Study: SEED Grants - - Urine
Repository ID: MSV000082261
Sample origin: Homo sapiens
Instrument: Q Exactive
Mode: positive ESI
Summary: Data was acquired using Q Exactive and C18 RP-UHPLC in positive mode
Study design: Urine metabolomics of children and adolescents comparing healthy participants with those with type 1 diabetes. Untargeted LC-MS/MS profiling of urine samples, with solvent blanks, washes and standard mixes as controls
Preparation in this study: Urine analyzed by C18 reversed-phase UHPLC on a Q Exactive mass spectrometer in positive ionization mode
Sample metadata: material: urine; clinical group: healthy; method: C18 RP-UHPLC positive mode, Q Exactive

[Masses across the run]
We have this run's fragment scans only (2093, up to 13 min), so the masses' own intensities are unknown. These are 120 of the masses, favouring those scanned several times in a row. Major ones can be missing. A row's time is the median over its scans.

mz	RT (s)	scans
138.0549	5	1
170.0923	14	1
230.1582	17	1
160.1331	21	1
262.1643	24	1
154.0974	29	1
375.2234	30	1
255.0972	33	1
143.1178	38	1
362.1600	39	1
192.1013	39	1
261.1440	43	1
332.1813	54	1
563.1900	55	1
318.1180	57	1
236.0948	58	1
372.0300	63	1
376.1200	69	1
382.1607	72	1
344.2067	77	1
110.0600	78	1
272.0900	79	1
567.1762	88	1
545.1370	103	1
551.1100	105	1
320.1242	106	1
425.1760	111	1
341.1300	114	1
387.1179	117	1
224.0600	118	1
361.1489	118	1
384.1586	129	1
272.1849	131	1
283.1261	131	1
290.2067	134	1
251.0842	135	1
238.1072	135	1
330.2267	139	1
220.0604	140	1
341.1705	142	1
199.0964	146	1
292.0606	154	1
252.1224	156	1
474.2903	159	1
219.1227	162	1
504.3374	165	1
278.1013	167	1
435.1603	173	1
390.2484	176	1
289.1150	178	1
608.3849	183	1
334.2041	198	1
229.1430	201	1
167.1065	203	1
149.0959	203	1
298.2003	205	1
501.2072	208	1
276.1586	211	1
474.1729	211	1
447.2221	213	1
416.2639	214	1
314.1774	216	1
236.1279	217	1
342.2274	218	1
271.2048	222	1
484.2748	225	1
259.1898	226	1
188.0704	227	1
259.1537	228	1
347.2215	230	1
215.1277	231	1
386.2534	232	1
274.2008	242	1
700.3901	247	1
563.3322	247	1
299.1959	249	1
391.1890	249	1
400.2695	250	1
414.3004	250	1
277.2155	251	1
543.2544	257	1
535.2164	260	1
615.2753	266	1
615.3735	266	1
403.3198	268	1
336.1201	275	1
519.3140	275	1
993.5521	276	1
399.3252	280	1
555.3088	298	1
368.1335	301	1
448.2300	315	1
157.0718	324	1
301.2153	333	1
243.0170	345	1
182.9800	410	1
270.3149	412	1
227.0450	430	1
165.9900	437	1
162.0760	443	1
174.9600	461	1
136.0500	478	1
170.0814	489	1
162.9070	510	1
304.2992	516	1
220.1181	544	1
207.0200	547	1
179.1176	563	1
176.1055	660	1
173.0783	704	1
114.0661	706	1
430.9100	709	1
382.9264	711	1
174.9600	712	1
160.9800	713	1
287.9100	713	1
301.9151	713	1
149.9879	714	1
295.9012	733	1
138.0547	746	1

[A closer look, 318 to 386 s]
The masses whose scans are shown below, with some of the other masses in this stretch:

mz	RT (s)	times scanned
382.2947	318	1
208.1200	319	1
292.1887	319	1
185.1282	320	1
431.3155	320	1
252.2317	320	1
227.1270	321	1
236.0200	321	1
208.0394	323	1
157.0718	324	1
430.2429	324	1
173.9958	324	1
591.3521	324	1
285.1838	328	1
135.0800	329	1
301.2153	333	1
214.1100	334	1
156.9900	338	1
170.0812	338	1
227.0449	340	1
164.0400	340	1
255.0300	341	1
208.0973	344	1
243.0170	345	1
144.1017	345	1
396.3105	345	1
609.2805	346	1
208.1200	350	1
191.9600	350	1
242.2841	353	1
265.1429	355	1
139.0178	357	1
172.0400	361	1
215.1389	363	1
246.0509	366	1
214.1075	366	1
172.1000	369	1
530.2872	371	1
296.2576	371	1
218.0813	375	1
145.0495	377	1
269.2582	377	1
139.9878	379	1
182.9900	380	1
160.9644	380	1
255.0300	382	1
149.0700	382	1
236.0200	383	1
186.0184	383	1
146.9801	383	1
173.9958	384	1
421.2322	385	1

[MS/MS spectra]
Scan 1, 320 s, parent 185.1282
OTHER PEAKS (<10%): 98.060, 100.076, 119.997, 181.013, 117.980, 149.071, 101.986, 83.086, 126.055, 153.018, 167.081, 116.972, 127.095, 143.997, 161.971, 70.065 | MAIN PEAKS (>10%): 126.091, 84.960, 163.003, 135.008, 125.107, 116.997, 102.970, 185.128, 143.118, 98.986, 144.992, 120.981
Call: Likely formula C9H16N2O2 ([M+H]+, ion C9H17N2O2+). Much of the strong signal is not assigned to this ion.

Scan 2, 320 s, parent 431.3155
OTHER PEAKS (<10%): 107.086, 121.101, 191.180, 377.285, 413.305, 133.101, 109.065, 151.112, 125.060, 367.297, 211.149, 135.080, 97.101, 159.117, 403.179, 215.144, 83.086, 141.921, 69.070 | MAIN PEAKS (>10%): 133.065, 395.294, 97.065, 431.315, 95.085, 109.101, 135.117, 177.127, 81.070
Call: Ion formula C27H43O4+; adduct and structure open. (p = 0.93).
Assigned peaks:
m/z 431.315 C27H43O4+ (precursor)
m/z 413.305 C27H41O3+ loss of H2O
m/z 395.294 C27H39O2+ loss of 2 H2O
m/z 377.285 C27H37O+ loss of 3 H2O
m/z 215.144 C15H19O+
m/z 211.149 C16H19+
m/z 191.180 C14H23+
m/z 177.127 C12H17O+
m/z 159.117 C12H15+
m/z 151.112 C10H15O+
m/z 135.117 C10H15+
m/z 135.080 C9H11O+
m/z 133.101 C10H13+
m/z 133.065 C9H9O+
m/z 125.060 C7H9O2+
m/z 121.101 C9H13+
m/z 109.101 C8H13+
m/z 109.065 C7H9O+
m/z 107.086 C8H11+
m/z 97.101 C7H13+
m/z 97.065 C6H9O+
m/z 95.085 C7H11+
m/z 81.070 C6H9+

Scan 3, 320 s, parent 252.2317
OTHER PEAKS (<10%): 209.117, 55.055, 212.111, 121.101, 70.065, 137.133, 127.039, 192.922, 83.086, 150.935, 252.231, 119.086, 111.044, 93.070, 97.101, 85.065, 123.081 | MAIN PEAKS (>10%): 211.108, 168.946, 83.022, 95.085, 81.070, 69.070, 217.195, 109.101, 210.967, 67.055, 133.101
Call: Ion formula C16H30NO+; adduct and structure open. This scan alone may not settle the call. Much of the strong signal is not assigned to this ion.

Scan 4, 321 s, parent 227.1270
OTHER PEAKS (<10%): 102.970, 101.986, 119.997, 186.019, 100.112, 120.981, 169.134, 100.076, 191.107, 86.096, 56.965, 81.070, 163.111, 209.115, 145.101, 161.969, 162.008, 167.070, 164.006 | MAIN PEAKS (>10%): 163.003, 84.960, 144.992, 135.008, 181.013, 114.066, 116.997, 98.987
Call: Tentative composition C12H19O4+. The call may need more than this one scan. Much of the strong signal is not assigned to this ion.

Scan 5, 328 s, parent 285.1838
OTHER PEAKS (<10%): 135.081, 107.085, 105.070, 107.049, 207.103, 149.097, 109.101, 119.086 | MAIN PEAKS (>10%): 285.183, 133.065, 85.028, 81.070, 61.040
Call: Ion formula C19H25O2+; adduct and structure open. (p = 0.94).
Assigned peaks:
m/z 285.183 C19H25O2+ (precursor)
m/z 149.097 C10H13O+ loss of C9H12O
m/z 135.081 C9H11O+ loss of C10H14O
m/z 133.065 C9H9O+ loss of C10H16O
m/z 119.086 C9H11+ loss of C10H14O2
m/z 109.101 C8H13+ loss of C11H12O2
m/z 107.085 C8H11+ loss of C11H14O2
m/z 107.049 C7H7O+ loss of C12H18O
m/z 105.070 C8H9+ loss of C11H16O2
m/z 85.028 C4H5O2+
m/z 81.070 C6H9+

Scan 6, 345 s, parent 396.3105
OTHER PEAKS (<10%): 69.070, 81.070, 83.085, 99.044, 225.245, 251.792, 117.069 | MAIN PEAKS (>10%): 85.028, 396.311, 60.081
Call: Ion formula C23H42NO4+; adduct and structure open. (p = 1.00). Class: Fatty Acyls.
Assigned peaks:
m/z 396.311 C23H42NO4+ (precursor)
m/z 85.028 C4H5O2+
m/z 81.070 C6H9+
m/z 69.070 C5H9+
m/z 60.081 C3H10N+

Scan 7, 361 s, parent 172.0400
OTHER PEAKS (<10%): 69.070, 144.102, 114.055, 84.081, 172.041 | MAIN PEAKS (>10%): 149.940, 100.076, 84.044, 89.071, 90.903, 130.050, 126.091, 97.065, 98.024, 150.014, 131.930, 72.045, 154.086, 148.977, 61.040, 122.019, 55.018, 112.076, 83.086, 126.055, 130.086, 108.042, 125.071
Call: Small ions: 125.071 C6H9N2O+, 97.065 C6H9O+. No confident formula. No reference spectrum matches.

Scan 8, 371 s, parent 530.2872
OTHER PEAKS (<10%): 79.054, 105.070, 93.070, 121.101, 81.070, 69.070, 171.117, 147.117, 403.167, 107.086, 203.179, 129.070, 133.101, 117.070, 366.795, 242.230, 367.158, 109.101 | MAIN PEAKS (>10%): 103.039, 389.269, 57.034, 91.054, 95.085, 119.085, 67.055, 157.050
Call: Tentative composition C26H45NO8P+.
Assigned peaks:
m/z 389.269 C24H37O4+ loss of C2H8NO4P
m/z 203.179 C15H23+
m/z 171.117 C13H15+
m/z 147.117 C11H15+
m/z 133.101 C10H13+
m/z 129.070 C10H9+
m/z 121.101 C9H13+
m/z 119.085 C9H11+
m/z 117.070 C9H9+
m/z 107.086 C8H11+
m/z 105.070 C8H9+
m/z 103.039 C4H7O3+
m/z 95.085 C7H11+
m/z 93.070 C7H9+
m/z 91.054 C7H7+
m/z 81.070 C6H9+
m/z 79.054 C6H7+
m/z 69.070 C5H9+
m/z 67.055 C5H7+
m/z 57.034 C3H5O+

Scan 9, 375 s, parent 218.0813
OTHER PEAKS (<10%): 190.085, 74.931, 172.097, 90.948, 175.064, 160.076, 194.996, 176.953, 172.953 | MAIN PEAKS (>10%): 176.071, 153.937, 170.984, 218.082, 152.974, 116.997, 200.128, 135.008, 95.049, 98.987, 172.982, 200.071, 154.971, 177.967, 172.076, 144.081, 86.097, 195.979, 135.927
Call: Tentative composition C12H12NO3+. The call may need more than this one scan. Much of the strong signal is not assigned to this ion.

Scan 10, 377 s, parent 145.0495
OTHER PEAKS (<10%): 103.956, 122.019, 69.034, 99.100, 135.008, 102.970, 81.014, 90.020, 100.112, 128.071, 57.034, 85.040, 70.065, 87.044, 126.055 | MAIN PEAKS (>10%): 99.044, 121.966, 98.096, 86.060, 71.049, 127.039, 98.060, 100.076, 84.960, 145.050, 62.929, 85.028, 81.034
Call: Ion formula C6H9O4+; adduct and structure open. Much of the strong signal is not assigned to this ion.

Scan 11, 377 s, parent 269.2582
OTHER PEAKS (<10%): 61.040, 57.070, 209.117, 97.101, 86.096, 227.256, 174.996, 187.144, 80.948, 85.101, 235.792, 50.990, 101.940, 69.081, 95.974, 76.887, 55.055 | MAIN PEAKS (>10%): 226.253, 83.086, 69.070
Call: Likely formula C16H32N2O ([M+H]+, ion C16H33N2O+). (p = 0.70).
Assigned peaks:
m/z 226.253 C15H32N+ loss of HNCO
m/z 97.101 C7H13+ loss of C9H20N2O
m/z 86.096 C5H12N+ loss of C11H21NO
m/z 83.086 C6H11+ loss of C10H22N2O
m/z 69.070 C5H9+
m/z 57.070 C4H9+

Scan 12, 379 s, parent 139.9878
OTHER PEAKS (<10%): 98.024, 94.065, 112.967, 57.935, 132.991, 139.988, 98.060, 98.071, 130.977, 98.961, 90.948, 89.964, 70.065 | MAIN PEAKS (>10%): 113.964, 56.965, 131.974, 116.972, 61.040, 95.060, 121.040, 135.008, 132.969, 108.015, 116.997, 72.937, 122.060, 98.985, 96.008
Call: Likely inorganic or metal-containing ion. This scan alone may not settle the call. (p = 0.78)

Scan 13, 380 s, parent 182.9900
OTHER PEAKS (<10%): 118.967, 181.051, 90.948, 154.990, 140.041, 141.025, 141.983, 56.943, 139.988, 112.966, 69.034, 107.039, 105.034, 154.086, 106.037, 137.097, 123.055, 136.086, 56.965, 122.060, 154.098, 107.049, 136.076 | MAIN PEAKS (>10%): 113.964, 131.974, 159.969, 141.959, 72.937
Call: Likely inorganic or metal-containing ion. (p = 0.80)

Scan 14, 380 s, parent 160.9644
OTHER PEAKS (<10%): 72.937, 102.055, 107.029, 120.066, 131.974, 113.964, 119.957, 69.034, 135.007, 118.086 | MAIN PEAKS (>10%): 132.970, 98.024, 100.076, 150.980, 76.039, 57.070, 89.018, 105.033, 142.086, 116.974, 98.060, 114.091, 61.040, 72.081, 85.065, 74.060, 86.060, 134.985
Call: Losses from the precursor: CO to 132.970, CO2 to 116.974. No confident formula. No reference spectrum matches.

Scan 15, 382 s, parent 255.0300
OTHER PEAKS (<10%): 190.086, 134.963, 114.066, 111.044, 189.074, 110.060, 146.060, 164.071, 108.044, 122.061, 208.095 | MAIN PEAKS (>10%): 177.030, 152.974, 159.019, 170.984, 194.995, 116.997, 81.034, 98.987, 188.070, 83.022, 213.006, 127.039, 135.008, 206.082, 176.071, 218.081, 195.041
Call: No confident formula. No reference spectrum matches.

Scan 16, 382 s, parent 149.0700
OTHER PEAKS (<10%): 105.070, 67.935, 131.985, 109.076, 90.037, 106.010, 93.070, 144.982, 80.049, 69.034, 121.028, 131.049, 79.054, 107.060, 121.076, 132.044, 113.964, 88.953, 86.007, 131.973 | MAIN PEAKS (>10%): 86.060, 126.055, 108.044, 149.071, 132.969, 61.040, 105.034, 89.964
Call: Tentative composition C8H9N2O+.

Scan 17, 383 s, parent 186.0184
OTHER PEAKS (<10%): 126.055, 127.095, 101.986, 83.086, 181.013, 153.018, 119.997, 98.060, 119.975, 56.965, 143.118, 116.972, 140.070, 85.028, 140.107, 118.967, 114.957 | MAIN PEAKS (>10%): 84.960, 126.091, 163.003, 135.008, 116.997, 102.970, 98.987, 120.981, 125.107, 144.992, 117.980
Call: Likely inorganic or metal-containing ion. This scan alone may not settle the call. (p = 0.78)

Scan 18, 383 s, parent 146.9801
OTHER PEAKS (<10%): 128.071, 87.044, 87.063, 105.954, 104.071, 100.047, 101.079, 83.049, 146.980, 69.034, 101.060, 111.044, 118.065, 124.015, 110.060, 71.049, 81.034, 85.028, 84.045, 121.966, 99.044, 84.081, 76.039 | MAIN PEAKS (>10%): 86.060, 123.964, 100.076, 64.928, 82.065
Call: No confident formula. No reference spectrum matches.

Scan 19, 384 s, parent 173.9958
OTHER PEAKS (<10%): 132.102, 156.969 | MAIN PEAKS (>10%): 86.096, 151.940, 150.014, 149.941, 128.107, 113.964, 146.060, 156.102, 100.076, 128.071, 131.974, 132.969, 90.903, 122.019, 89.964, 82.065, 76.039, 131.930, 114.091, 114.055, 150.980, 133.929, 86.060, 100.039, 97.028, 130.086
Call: Small ions: 97.028 C5H5O2+. No confident formula. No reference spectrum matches.

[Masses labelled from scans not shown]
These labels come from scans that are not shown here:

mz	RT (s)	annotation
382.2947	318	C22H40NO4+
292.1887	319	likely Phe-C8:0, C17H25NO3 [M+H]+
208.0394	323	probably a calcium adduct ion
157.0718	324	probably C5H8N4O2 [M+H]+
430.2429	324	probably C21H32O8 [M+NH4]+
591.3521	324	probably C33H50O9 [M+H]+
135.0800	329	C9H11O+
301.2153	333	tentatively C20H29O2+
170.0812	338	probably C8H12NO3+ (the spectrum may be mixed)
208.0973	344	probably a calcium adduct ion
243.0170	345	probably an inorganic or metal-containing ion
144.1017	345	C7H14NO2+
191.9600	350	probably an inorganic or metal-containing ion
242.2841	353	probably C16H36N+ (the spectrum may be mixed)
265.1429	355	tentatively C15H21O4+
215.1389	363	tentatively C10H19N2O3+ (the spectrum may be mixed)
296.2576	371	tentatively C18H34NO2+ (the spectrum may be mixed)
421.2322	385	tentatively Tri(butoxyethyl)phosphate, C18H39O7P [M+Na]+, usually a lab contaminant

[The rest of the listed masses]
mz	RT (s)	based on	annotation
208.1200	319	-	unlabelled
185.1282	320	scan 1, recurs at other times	probably C9H16N2O2 [M+H]+ (the spectrum may be mixed) (perhaps background, or a peak's tail)
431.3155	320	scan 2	C27H43O4+
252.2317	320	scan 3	probably C16H30NO+ (the spectrum may be mixed)
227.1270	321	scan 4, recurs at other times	tentatively C12H19O4+ (the spectrum may be mixed) (perhaps background, or a peak's tail)
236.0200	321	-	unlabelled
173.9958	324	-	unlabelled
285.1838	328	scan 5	C19H25O2+
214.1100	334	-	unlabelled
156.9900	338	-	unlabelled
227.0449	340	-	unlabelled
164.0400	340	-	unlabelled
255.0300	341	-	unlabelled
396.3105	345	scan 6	C23H42NO4+
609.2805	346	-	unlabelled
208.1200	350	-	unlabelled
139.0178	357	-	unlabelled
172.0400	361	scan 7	unlabelled
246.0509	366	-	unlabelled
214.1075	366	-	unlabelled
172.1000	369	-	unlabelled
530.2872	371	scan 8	tentatively C26H45NO8P+
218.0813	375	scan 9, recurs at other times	tentatively C12H12NO3+ (the spectrum may be mixed) (perhaps background, or a peak's tail)
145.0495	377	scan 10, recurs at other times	probably C6H9O4+ (the spectrum may be mixed) (perhaps background, or a peak's tail)
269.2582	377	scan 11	probably C16H32N2O [M+H]+
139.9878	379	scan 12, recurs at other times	probably an inorganic or metal-containing ion (perhaps background, or a peak's tail)
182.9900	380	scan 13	probably an inorganic or metal-containing ion
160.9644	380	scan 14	unlabelled
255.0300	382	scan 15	unlabelled
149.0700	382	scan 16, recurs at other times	tentatively C8H9N2O+ (perhaps background, or a peak's tail)
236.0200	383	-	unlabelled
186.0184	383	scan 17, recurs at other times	probably an inorganic or metal-containing ion (perhaps background, or a peak's tail)
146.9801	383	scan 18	unlabelled
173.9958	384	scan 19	unlabelled